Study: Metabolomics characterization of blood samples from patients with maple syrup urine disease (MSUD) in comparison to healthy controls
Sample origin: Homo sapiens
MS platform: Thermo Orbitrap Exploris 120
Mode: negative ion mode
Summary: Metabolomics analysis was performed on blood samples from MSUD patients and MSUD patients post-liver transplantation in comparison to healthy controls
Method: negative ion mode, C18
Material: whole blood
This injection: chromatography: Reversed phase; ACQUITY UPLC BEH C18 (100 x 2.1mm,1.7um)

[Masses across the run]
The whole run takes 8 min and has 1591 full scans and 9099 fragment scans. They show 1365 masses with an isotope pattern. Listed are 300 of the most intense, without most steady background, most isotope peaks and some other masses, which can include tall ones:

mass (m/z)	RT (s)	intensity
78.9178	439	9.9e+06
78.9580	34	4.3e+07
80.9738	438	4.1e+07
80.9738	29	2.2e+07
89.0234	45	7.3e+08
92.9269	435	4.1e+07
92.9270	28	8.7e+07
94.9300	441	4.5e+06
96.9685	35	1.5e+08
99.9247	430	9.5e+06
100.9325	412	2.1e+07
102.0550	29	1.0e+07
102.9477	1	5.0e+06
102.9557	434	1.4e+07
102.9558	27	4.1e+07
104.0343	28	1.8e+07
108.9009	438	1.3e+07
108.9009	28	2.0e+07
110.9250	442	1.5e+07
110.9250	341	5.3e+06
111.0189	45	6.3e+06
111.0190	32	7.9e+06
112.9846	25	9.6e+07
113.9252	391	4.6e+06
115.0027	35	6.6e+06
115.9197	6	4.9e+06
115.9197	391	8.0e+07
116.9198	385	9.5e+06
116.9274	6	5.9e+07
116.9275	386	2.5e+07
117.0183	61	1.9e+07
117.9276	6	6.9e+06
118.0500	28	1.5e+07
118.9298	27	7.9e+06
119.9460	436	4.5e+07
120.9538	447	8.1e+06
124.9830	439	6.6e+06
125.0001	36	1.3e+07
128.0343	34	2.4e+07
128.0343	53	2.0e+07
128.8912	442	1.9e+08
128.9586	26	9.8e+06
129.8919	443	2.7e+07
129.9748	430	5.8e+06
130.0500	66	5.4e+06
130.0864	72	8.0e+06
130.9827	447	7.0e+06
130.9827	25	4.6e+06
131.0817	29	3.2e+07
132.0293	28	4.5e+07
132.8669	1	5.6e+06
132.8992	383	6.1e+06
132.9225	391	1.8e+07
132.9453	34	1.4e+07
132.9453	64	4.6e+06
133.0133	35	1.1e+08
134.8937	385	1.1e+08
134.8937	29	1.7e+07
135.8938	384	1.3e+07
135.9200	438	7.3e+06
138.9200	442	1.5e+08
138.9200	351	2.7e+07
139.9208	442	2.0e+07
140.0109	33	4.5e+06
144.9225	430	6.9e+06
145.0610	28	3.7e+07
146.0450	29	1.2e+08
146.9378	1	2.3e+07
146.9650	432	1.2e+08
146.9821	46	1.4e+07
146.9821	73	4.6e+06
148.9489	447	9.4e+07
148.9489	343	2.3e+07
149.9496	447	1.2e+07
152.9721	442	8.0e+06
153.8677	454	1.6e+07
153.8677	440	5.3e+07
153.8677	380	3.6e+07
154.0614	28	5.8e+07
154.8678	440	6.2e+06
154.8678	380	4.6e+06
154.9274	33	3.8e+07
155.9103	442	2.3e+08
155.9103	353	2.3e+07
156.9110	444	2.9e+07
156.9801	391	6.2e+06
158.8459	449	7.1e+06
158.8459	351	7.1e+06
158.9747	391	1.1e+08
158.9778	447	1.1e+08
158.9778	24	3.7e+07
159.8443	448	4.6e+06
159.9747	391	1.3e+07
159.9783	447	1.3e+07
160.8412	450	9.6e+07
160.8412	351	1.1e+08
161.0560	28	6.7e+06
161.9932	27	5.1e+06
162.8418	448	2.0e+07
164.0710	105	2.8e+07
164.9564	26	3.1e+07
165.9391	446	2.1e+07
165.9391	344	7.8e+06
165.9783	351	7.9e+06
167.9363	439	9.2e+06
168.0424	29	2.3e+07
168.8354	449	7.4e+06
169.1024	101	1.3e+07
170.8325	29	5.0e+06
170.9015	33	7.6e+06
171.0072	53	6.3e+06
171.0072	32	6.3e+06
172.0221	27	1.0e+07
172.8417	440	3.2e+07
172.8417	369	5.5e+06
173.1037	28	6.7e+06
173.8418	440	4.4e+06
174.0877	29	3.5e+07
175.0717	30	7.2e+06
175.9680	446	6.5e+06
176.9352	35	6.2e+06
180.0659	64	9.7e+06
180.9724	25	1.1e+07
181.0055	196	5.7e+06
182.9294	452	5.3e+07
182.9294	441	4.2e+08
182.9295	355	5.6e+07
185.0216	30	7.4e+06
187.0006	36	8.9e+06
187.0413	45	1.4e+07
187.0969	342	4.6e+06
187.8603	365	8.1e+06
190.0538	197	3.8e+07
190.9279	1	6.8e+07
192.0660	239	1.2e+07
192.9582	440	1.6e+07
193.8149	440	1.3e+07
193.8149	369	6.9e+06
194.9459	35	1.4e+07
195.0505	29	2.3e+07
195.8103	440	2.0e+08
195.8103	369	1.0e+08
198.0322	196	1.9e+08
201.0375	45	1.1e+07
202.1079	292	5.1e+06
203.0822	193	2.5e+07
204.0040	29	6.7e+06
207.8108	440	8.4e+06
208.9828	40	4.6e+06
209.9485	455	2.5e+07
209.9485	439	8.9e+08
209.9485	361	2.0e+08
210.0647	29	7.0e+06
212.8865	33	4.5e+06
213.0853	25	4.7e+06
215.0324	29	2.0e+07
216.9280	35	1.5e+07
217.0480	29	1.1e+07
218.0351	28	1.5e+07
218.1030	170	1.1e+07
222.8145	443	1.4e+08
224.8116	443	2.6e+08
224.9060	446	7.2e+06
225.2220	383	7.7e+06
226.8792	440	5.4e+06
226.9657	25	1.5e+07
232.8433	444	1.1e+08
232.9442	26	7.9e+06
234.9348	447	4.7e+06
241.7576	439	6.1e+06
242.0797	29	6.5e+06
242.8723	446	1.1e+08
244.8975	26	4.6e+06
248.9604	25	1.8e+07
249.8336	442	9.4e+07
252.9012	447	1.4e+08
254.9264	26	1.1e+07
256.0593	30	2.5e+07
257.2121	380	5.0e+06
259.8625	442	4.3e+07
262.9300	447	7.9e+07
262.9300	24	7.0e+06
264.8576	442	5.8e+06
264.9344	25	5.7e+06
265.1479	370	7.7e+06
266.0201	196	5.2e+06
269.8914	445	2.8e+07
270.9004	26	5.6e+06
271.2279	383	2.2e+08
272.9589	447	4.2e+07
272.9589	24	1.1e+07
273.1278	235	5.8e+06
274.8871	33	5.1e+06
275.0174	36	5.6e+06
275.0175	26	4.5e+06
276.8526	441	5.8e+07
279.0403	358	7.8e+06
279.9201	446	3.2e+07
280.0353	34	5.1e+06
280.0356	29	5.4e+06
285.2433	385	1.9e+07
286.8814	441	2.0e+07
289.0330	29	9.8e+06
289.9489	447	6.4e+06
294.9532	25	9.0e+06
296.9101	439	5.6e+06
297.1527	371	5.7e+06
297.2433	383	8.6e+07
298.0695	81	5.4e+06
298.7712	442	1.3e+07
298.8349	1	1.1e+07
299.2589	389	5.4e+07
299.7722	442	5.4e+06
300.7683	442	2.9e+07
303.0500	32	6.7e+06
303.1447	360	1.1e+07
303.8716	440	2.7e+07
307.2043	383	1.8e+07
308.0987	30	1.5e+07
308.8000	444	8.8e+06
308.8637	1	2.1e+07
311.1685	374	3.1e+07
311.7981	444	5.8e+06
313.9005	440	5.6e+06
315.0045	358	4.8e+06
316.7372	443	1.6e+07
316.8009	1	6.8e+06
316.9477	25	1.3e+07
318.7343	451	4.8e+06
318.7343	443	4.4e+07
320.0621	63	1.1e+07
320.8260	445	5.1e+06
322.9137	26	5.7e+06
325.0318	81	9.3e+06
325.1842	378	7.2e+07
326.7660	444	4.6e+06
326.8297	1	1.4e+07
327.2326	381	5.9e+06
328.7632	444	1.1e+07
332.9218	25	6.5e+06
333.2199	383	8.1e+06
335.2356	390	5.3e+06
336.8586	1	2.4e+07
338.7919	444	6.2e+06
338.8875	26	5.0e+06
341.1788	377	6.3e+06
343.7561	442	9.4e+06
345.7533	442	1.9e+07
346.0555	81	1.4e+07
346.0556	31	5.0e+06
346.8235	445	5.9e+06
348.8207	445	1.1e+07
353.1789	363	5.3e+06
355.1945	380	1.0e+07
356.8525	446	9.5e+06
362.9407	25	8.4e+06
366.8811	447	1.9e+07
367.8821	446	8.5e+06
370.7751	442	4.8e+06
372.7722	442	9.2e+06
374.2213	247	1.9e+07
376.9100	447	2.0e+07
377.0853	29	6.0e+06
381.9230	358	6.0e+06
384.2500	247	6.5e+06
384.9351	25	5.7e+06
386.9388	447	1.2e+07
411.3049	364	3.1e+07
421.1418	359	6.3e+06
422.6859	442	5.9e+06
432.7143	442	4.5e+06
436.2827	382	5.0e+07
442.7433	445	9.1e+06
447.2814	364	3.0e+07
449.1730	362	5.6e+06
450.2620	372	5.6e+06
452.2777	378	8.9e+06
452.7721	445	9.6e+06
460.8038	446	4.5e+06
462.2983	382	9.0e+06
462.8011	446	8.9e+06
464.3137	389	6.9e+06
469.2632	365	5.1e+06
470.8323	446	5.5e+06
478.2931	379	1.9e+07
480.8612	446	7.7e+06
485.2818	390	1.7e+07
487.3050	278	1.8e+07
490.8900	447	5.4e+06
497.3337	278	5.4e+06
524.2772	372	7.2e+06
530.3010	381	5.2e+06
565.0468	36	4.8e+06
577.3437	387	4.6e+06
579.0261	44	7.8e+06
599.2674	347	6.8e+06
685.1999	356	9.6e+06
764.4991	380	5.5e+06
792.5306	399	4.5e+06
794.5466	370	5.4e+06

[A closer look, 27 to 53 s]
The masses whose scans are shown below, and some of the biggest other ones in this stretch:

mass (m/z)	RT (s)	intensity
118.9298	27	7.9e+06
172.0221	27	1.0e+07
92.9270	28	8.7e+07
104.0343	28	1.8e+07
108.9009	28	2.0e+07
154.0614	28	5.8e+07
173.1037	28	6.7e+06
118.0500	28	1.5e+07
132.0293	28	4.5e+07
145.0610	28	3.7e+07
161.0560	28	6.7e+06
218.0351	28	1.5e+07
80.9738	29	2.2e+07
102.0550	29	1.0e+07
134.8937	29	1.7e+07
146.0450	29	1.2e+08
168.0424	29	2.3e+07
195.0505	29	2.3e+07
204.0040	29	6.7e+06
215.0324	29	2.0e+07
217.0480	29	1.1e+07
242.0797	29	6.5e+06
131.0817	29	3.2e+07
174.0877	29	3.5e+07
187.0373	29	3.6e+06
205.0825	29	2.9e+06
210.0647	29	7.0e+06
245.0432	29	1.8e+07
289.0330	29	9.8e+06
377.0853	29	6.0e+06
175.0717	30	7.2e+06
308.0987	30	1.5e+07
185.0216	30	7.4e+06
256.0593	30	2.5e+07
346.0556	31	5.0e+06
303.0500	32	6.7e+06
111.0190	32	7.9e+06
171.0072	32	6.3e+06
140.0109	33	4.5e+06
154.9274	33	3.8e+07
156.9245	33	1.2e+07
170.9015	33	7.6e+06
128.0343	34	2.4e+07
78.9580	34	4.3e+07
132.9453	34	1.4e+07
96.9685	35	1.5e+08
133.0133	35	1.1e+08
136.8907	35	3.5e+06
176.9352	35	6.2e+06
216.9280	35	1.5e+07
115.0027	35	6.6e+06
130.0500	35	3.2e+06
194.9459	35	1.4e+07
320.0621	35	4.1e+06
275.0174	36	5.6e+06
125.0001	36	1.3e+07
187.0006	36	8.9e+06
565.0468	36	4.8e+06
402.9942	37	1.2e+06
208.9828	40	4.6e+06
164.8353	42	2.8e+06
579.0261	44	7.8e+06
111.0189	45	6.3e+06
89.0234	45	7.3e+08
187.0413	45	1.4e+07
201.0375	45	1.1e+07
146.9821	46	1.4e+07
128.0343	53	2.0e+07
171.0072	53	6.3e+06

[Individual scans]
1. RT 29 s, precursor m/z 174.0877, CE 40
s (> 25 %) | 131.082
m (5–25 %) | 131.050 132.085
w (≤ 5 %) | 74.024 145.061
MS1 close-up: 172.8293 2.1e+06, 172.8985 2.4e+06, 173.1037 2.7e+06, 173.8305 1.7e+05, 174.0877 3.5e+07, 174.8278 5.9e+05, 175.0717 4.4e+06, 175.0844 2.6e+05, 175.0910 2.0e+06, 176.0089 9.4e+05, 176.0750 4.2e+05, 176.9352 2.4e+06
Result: Likely Citrulline, NC(=O)NCCCC(N)C(=O)O (C6H13N3O3, [M-H]-). (p = 0.74). Likely class: Carboxylic acids and derivatives.
Chance of each structure for C6H13N3O3 [M-H]-:
  Citrulline, NC(=O)NCCCC(N)C(=O)O 0.74
  none of these 0.26
Peaks:
  131.082 = C5H11N2O2- loss of HNCO

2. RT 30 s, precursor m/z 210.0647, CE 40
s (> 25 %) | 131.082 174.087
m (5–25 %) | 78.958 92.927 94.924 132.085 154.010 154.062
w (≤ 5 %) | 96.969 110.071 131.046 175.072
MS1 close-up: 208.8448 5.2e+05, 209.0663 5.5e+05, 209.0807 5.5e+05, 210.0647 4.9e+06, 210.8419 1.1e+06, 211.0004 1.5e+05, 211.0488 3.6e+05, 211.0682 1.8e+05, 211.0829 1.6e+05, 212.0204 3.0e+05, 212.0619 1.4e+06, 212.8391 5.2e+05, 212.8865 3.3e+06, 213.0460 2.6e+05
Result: Elutes with scan 1, and the two masses fit one molecule, C6H13N3O3, as [M-H]- there and [M+Cl]- here. Best structure, with high confidence: Citrulline, NC(=O)NCCCC(N)C(=O)O (C6H13N3O3, [M+Cl]-). (p = 0.98). Likely class: Carboxylic acids and derivatives.
Chance of each structure for C6H13N3O3 [M+Cl]-:
  Citrulline, NC(=O)NCCCC(N)C(=O)O 0.98
  none of these 0.02
Peaks:
  174.087 = C6H12N3O3- loss of HCl
  131.082 = C5H11N2O2- loss of CH2ClNO
  78.958 = CClO2- loss of C5H13N3O

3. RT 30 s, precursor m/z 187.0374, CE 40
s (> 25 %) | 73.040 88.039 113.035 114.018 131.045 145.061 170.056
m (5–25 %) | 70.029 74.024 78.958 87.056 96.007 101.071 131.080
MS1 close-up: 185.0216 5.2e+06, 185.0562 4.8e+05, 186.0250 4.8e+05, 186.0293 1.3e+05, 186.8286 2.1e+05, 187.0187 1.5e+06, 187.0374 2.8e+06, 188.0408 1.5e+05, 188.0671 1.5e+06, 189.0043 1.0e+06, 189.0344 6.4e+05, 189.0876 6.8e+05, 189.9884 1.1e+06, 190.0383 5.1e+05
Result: No confident formula. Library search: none.

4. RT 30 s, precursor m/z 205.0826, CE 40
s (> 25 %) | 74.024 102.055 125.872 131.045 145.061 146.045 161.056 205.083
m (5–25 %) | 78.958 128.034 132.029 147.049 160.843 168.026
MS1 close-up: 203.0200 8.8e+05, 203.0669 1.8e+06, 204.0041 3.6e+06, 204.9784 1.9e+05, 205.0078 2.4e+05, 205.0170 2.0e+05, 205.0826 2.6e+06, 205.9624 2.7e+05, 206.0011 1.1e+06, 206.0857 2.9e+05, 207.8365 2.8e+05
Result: The ion is C7H13N2O5-. (p = 0.96). Likely class: Carboxylic acids and derivatives.
Peaks:
  205.083 = C7H13N2O5- (precursor)
  161.056 = C5H9N2O4- loss of C2H4O
  146.045 = C5H8NO4- loss of C2H5NO
  145.061 = C5H9N2O3- loss of C2H4O2
  132.029 = C4H6NO4- loss of C3H7NO
  131.045 = C4H7N2O3- loss of C3H6O2
  128.034 = C5H6NO3- loss of C2H7NO2
  102.055 = C4H8NO2- loss of C3H5NO3
  74.024 = C2H4NO2- loss of C5H9NO3

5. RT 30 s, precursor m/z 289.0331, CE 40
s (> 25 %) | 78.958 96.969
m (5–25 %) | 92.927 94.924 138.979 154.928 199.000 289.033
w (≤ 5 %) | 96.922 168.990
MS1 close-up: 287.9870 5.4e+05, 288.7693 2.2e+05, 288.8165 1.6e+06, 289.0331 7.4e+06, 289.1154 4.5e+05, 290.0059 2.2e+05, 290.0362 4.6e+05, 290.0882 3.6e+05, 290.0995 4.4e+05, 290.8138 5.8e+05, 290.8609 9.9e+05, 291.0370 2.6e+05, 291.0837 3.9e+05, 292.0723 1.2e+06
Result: Ion C7H14O10P-, likely [M-H]- of C7H15O10P; structure open. (p = 0.99). Likely class: Organooxygen compounds.
Chance of each structure for C7H15O10P [M-H]-:
  O=CC(O)C(O)C(O)C(O)C(O)COP(=O)(O)O 0.11
  O=P(O)(O)OCC1OC(O)(CO)C(O)C(O)C1O 0.06
  none of these 0.83
Peaks:
  289.033 = C7H14O10P- (precursor)
  199.000 = C4H8O7P- loss of C3H6O3
  138.979 = C2H4O5P- loss of C5H10O5
  96.969 = H2O4P- loss of C7H12O6
  78.958 = O3P-

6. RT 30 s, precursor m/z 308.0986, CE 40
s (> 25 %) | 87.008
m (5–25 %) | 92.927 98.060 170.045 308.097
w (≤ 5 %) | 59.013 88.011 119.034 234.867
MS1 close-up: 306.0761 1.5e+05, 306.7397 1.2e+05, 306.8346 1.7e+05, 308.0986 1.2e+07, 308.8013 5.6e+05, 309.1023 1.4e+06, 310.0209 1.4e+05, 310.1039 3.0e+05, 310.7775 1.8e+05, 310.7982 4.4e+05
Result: Putatively N-acetylneuraminate (C11H19NO9, [M-H]-): CC(=O)NC1C(O)CC(O)(C(=O)O)OC1C(O)C(O)CO The spectrum does not separate it from Aceneuramic acid (CC(=O)NC(C(O)CC(=O)C(=O)O)C(O)C(O)C(O)CO). (Organic oxygen compounds / Organooxygen compounds).
Peaks:
  308.097 = C11H18NO9- (precursor)
  170.045 = C7H8NO4- loss of C4H10O5
  119.034 = C4H7O4- loss of C7H11NO5
  98.060 = C5H8NO-
  87.008 = C3H3O3-
  59.013 = C2H3O2-

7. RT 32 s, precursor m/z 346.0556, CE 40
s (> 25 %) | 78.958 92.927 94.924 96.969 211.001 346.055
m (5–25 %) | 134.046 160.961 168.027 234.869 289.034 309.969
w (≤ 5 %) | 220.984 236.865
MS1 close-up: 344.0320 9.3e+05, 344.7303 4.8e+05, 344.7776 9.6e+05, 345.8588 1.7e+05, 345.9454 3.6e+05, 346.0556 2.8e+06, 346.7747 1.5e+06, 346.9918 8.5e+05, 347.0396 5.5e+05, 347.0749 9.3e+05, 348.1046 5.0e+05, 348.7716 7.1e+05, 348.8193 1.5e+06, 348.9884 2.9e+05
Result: The ion is C10H13N5O7P-. (p = 1.00). Likely class: Purine nucleotides.
Peaks:
  346.055 = C10H13N5O7P- (precursor)
  220.984 = C6H6O7P- loss of C4H7N5
  96.969 = H2O4P-
  78.958 = O3P-

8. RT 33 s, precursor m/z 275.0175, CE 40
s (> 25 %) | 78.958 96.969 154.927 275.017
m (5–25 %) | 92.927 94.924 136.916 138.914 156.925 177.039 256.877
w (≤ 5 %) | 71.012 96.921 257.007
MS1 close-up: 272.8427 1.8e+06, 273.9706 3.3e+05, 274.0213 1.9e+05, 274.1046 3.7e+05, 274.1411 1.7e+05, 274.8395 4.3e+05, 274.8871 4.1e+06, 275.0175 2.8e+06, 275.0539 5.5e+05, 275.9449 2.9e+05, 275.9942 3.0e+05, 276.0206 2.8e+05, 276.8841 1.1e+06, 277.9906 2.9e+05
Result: The ion is C6H12O10P-. (p = 1.00). Likely class: Organooxygen compounds.
Peaks:
  275.017 = C6H12O10P- (precursor)
  177.039 = C6H9O6- loss of H3PO4
  96.969 = H2O4P- loss of C6H10O6
  78.958 = O3P- loss of C6H12O7

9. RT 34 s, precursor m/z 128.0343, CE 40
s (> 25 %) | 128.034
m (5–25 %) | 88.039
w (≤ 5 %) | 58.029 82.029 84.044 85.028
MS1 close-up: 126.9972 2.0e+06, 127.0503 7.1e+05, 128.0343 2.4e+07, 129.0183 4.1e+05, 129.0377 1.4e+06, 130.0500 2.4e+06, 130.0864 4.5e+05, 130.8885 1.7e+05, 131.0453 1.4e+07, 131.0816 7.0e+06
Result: The ion is C5H6NO3-. (p = 0.92).
Peaks:
  128.034 = C5H6NO3- (precursor)
  85.028 = C4H5O2- loss of HNCO
  82.029 = C4H4NO- loss of CH2O2
  58.029 = C2H4NO- loss of C3H2O2

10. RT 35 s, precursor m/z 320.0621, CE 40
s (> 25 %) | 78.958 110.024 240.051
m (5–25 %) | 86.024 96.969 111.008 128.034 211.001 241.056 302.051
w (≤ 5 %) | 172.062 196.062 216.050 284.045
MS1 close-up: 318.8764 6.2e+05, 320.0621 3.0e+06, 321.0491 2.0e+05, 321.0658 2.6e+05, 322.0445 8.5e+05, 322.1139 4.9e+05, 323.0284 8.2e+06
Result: Ion C11H14NO10-, likely [M-H]- of C11H15NO10; structure open. (p = 0.97). Likely class: Carboxylic acids and derivatives.
Chance of each structure for C11H15NO10 [M-H]-:
  O=C(O)CCC(NC(=O)CC(O)(CC(=O)O)C(=O)O)C(=O)O 0.47
  O=C(O)CCC(NC(=O)C(O)(CC(=O)O)CC(=O)O)C(=O)O 0.30
  none of these 0.23
Peaks:
  240.051 = C10H10NO6- loss of CH4O4
  128.034 = C5H6NO3- loss of C6H8O7
  111.008 = C5H3O3-
  110.024 = C5H4NO2-
  86.024 = C3H4NO2-

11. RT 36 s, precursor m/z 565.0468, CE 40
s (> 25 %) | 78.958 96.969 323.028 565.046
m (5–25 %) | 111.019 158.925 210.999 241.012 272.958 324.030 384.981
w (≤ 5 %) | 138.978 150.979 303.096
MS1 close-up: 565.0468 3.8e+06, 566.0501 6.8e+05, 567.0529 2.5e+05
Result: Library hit: Uridine diphosphate glucose; C15H24N2O17P2; [M-H]-; O=c1nc(O)ccn1C1OC(COP(=O)(O)OP(=O)(O)OC2OC(CO)C(O)C(O)C2O)C(O)C1O. A positional isomer or stereoisomer could give the same spectrum. Belongs to Pyrimidine nucleotides.
Peaks:
  565.046 = C15H23N2O17P2- (precursor)
  384.981 = C9H11N2O11P2- loss of C6H12O6
  323.028 = C7H17O10P2-
  210.999 = C5H8O7P-
  150.979 = C3H4O5P-
  111.019 = C4H3N2O2-
  96.969 = H2O4P-
  78.958 = O3P-

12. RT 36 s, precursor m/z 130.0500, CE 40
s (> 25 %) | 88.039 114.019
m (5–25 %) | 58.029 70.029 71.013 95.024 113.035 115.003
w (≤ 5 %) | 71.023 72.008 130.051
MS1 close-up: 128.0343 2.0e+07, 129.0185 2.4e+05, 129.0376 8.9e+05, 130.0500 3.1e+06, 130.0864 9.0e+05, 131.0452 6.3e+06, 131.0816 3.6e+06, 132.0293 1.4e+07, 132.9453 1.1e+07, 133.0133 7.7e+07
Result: The ion is C5H8NO3-. (p = 0.91).
Peaks:
  130.051 = C5H8NO3- (precursor)
  114.019 = C4H4NO3- loss of CH4
  88.039 = C3H6NO2- loss of C2H2O
  72.008 = C2H2NO2- loss of C3H6O
  71.013 = C3H3O2- loss of C2H5NO
  70.029 = C3H4NO- loss of C2H4O2
  58.029 = C2H4NO- loss of C3H4O2

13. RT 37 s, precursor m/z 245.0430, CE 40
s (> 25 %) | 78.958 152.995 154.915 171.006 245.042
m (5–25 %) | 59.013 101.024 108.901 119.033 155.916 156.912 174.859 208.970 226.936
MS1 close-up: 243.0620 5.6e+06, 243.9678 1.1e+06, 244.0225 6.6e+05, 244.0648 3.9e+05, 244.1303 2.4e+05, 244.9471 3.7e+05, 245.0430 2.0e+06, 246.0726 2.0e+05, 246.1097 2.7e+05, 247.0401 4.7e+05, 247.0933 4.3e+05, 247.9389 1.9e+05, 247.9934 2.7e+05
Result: Best ion formula, uncertain: C6H14O8P-. (p = 0.81).
Peaks:
  245.042 = C6H14O8P- (precursor)
  171.006 = C3H8O6P- loss of C3H6O2
  152.995 = C3H6O5P- loss of C3H8O3
  119.033 = C4H7O4- loss of C2H7O4P
  101.024 = C4H5O3-
  78.958 = O3P- loss of C6H14O5
  59.013 = C2H3O2- loss of C4H11O6P

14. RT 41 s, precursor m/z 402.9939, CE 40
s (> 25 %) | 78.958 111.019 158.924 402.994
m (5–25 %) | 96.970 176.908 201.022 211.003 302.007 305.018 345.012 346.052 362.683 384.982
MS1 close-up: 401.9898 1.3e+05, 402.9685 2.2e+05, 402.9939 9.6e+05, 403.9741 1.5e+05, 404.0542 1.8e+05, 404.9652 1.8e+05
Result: Likely Uridine 5'-diphosphate, O=c1ccn(C2OC(COP(=O)(O)OP(=O)(O)O)C(O)C2O)c(=O)[nH]1 (C9H14N2O12P2, [M-H]-). (p = 0.87). Likely class: Pyrimidine nucleotides.
Chance of each structure for C9H14N2O12P2 [M-H]-:
  Uridine 5'-diphosphate, O=c1ccn(C2OC(COP(=O)(O)OP(=O)(O)O)C(O)C2O)c(=O)[nH]1 0.87
  none of these 0.13
Peaks:
  402.994 = C9H13N2O12P2- (precursor)
  384.982 = C9H11N2O11P2- loss of H2O
  211.003 = C4H9N2O4P2- loss of C5H4O8
  111.019 = C4H3N2O2-
  96.970 = H2O4P- dihydrogen phosphate
  78.958 = O3P- metaphosphate

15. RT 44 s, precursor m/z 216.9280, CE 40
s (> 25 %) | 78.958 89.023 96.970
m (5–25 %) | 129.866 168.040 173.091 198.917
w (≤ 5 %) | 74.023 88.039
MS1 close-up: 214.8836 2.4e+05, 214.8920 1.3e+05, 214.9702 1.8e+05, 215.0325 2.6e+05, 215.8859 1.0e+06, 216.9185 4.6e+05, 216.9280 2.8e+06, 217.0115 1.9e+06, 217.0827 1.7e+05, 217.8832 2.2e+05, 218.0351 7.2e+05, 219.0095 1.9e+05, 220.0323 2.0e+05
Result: Precursor loses H2O to 198.917. No confident formula. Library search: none.

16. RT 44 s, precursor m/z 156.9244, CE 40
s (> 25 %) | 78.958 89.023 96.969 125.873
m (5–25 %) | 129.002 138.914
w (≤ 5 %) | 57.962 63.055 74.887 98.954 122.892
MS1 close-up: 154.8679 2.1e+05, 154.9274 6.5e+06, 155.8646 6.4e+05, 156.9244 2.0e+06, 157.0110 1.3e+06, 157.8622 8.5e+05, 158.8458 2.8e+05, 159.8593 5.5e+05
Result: Reads as inorganic or metal-containing ion. (p = 0.80)

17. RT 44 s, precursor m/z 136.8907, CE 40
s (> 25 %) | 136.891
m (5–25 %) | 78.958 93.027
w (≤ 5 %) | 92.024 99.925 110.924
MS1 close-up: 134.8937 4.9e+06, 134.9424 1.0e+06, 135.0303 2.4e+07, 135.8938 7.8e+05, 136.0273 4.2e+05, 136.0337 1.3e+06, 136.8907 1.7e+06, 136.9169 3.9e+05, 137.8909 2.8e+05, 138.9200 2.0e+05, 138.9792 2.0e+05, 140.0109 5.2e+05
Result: Reads as inorganic or metal-containing ion. A better scan would help confirm this. (p = 0.78)

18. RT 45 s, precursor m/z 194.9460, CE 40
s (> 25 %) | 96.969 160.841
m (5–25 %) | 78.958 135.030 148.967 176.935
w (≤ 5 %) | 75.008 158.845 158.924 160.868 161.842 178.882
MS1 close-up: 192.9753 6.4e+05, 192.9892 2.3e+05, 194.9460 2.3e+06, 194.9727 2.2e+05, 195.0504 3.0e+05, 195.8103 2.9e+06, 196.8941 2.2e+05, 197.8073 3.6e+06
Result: Reads as inorganic or metal-containing ion. (p = 0.80)

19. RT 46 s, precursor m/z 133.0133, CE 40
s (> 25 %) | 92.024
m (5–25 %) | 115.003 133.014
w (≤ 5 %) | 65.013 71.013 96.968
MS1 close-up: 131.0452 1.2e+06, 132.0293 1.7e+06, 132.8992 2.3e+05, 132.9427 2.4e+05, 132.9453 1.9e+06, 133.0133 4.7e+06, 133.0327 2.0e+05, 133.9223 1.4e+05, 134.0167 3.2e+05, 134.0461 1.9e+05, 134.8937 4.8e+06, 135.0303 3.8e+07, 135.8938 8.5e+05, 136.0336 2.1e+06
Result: The ion is C4H5O5-. Some main peaks are unassigned, so the spectrum may be mixed.

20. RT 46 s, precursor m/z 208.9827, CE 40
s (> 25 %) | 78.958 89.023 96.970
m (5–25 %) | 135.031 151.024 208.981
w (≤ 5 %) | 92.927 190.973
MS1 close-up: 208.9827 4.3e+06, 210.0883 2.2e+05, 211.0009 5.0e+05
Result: No confident formula. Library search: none.

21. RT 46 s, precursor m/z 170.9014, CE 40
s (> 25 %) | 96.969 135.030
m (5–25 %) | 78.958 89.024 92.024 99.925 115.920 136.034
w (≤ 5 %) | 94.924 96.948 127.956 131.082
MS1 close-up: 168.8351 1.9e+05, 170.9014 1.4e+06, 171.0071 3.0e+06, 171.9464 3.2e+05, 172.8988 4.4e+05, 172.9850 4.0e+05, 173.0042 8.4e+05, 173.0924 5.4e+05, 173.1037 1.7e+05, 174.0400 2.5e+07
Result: Reads as inorganic or metal-containing ion. (p = 0.80) The spectrum may be mixed.

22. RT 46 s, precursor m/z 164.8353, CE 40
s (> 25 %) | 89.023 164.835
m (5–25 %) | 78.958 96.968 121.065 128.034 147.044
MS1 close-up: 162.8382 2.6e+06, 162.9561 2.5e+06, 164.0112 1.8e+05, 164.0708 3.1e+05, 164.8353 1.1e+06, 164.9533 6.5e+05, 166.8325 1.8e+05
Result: No confident formula. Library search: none.

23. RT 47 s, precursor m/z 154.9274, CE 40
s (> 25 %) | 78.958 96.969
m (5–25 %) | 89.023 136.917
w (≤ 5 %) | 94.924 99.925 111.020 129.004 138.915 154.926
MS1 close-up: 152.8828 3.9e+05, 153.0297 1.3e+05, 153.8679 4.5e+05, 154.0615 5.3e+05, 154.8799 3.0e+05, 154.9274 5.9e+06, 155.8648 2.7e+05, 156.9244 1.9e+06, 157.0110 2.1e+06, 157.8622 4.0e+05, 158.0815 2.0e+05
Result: Reads as inorganic or metal-containing ion. (p = 0.80)

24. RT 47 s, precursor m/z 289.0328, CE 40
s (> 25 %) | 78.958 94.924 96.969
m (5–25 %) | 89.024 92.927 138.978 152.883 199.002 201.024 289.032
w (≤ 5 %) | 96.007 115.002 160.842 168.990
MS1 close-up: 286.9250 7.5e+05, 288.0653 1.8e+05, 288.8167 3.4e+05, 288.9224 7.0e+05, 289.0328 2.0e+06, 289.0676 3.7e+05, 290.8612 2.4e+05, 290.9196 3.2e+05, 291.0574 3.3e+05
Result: Best ion formula, uncertain: C7H14O10P-. This spectrum alone may not be enough to confirm it. (p = 0.84).
Chance of each structure for C7H15O10P [M-H]-:
  O=CC(O)C(O)C(O)C(O)C(O)COP(=O)(O)O 0.08
  O=P(O)(O)OCC1OC(O)(CO)C(O)C(O)C1O 0.05
  none of these 0.87
Peaks:
  289.032 = C7H14O10P- (precursor)
  96.969 = H2O4P- loss of C7H12O6
  89.024 = C3H5O3-
  78.958 = O3P-

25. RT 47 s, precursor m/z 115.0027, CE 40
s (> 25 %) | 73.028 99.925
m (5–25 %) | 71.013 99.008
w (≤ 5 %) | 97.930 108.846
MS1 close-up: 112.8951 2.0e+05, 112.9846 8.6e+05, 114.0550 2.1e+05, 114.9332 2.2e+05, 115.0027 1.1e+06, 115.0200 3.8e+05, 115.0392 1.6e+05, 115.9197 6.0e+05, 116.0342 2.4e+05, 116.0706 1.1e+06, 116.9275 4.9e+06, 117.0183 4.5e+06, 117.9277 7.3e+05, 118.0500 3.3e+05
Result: No confident formula. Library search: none.

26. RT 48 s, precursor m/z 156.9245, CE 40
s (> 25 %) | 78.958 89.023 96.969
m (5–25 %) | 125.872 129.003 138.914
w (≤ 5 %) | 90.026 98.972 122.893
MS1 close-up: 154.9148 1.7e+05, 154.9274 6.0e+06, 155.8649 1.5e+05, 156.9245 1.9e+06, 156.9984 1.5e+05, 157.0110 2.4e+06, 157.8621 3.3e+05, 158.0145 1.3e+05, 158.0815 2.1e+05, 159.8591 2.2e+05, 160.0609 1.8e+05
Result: Reads as inorganic or metal-containing ion. (p = 0.80) The spectrum may be mixed.

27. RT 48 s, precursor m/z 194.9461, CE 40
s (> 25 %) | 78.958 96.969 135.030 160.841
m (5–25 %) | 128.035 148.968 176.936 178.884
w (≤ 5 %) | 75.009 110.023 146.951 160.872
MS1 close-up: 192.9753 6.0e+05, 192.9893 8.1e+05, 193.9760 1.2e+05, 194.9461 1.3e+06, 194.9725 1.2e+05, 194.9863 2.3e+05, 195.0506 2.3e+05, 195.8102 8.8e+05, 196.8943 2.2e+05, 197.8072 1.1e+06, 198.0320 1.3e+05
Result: Reads as inorganic or metal-containing ion. (p = 0.80)

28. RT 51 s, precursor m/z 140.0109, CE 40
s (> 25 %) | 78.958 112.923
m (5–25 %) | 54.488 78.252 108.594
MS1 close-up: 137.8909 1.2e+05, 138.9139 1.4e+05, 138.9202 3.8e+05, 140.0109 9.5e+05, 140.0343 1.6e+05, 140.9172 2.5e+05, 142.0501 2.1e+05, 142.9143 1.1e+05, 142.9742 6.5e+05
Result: Ion C2H7NO4P-, likely [M-H]- of C2H8NO4P; structure open. (p = 0.90). Likely class: Organic phosphoric acids and derivatives.
Chance of each structure for C2H8NO4P [M-H]-:
  Ethanolamine phosphate, NCCOP(=O)(O)O 0.31
  [methoxy(methyl)amino]phosphonic acid, CON(C)P(=O)(O)O 0.05
  none of these 0.64
Peaks:
  78.958 = O3P- loss of C2H7NO

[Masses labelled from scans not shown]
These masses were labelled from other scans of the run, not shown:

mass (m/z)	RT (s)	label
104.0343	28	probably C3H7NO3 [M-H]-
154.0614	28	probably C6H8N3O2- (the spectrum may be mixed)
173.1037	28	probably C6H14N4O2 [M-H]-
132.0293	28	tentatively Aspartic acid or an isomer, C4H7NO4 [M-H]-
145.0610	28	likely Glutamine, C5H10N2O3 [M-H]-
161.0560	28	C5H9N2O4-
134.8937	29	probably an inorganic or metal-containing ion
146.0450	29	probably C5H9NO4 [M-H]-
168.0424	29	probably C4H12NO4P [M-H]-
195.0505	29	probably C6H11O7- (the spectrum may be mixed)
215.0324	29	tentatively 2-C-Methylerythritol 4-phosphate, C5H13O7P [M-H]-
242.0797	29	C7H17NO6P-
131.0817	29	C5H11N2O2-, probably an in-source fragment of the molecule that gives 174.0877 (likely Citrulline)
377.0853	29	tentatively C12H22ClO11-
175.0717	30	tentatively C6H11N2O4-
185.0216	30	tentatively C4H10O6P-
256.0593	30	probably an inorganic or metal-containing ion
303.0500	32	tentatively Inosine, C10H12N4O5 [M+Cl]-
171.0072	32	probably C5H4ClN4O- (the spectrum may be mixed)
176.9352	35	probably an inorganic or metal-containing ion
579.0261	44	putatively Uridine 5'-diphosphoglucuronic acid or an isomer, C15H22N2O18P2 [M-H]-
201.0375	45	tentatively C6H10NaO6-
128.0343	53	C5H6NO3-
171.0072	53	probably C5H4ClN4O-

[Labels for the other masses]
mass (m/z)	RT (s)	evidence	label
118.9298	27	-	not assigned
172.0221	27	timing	probably [M-H+HCOONa]- of the molecule that gives 104.0343 (C3H7NO3)
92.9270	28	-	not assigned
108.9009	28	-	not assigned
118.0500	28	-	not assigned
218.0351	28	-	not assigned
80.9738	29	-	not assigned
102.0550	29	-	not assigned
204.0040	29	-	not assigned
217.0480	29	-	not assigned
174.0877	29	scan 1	likely Citrulline, C6H13N3O3 [M-H]-
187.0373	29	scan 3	not assigned
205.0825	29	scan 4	C7H13N2O5-
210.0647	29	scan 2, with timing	probably [M+Cl]- of the molecule that gives 174.0877 (likely Citrulline)
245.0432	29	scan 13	tentatively C6H14O8P-
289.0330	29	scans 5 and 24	probably C7H15O10P [M-H]-
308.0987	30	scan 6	putatively N-acetylneuraminate or an isomer, C11H19NO9 [M-H]-
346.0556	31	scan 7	C10H13N5O7P-
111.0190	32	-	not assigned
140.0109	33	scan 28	probably C2H8NO4P [M-H]-
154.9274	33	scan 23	probably an inorganic or metal-containing ion
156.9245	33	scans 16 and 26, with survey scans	probably an isotope peak of 154.9274
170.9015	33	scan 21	probably an inorganic or metal-containing ion
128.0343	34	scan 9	C5H6NO3-
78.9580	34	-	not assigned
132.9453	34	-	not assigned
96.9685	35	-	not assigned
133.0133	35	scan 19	probably C4H5O5- (the spectrum may be mixed)
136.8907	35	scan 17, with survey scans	probably an isotope peak of 134.8937
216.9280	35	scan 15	not assigned
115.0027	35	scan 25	not assigned
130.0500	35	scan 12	C5H8NO3-
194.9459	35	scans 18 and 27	probably an inorganic or metal-containing ion
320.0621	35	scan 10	probably C11H15NO10 [M-H]-
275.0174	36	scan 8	C6H12O10P-
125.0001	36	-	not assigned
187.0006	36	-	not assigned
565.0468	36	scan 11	putatively Uridine diphosphate glucose or an isomer, C15H24N2O17P2 [M-H]-
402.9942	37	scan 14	likely Uridine 5'-diphosphate, C9H14N2O12P2 [M-H]-
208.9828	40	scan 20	not assigned
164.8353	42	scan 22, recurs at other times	not assigned (perhaps background, or a peak's tail)
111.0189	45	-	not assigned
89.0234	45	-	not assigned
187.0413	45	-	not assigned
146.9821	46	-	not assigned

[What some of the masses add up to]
- At 28 s, 2 masses probably come from one molecule, C3H7NO3: 104.0343 [M-H]- and 172.0221 [M-H+HCOONa]-.
- At 29 s, 3 masses probably come from one molecule, likely Citrulline (C6H13N3O3): 174.0877 [M-H]-, 210.0647 [M+Cl]- and 131.0817 fragment.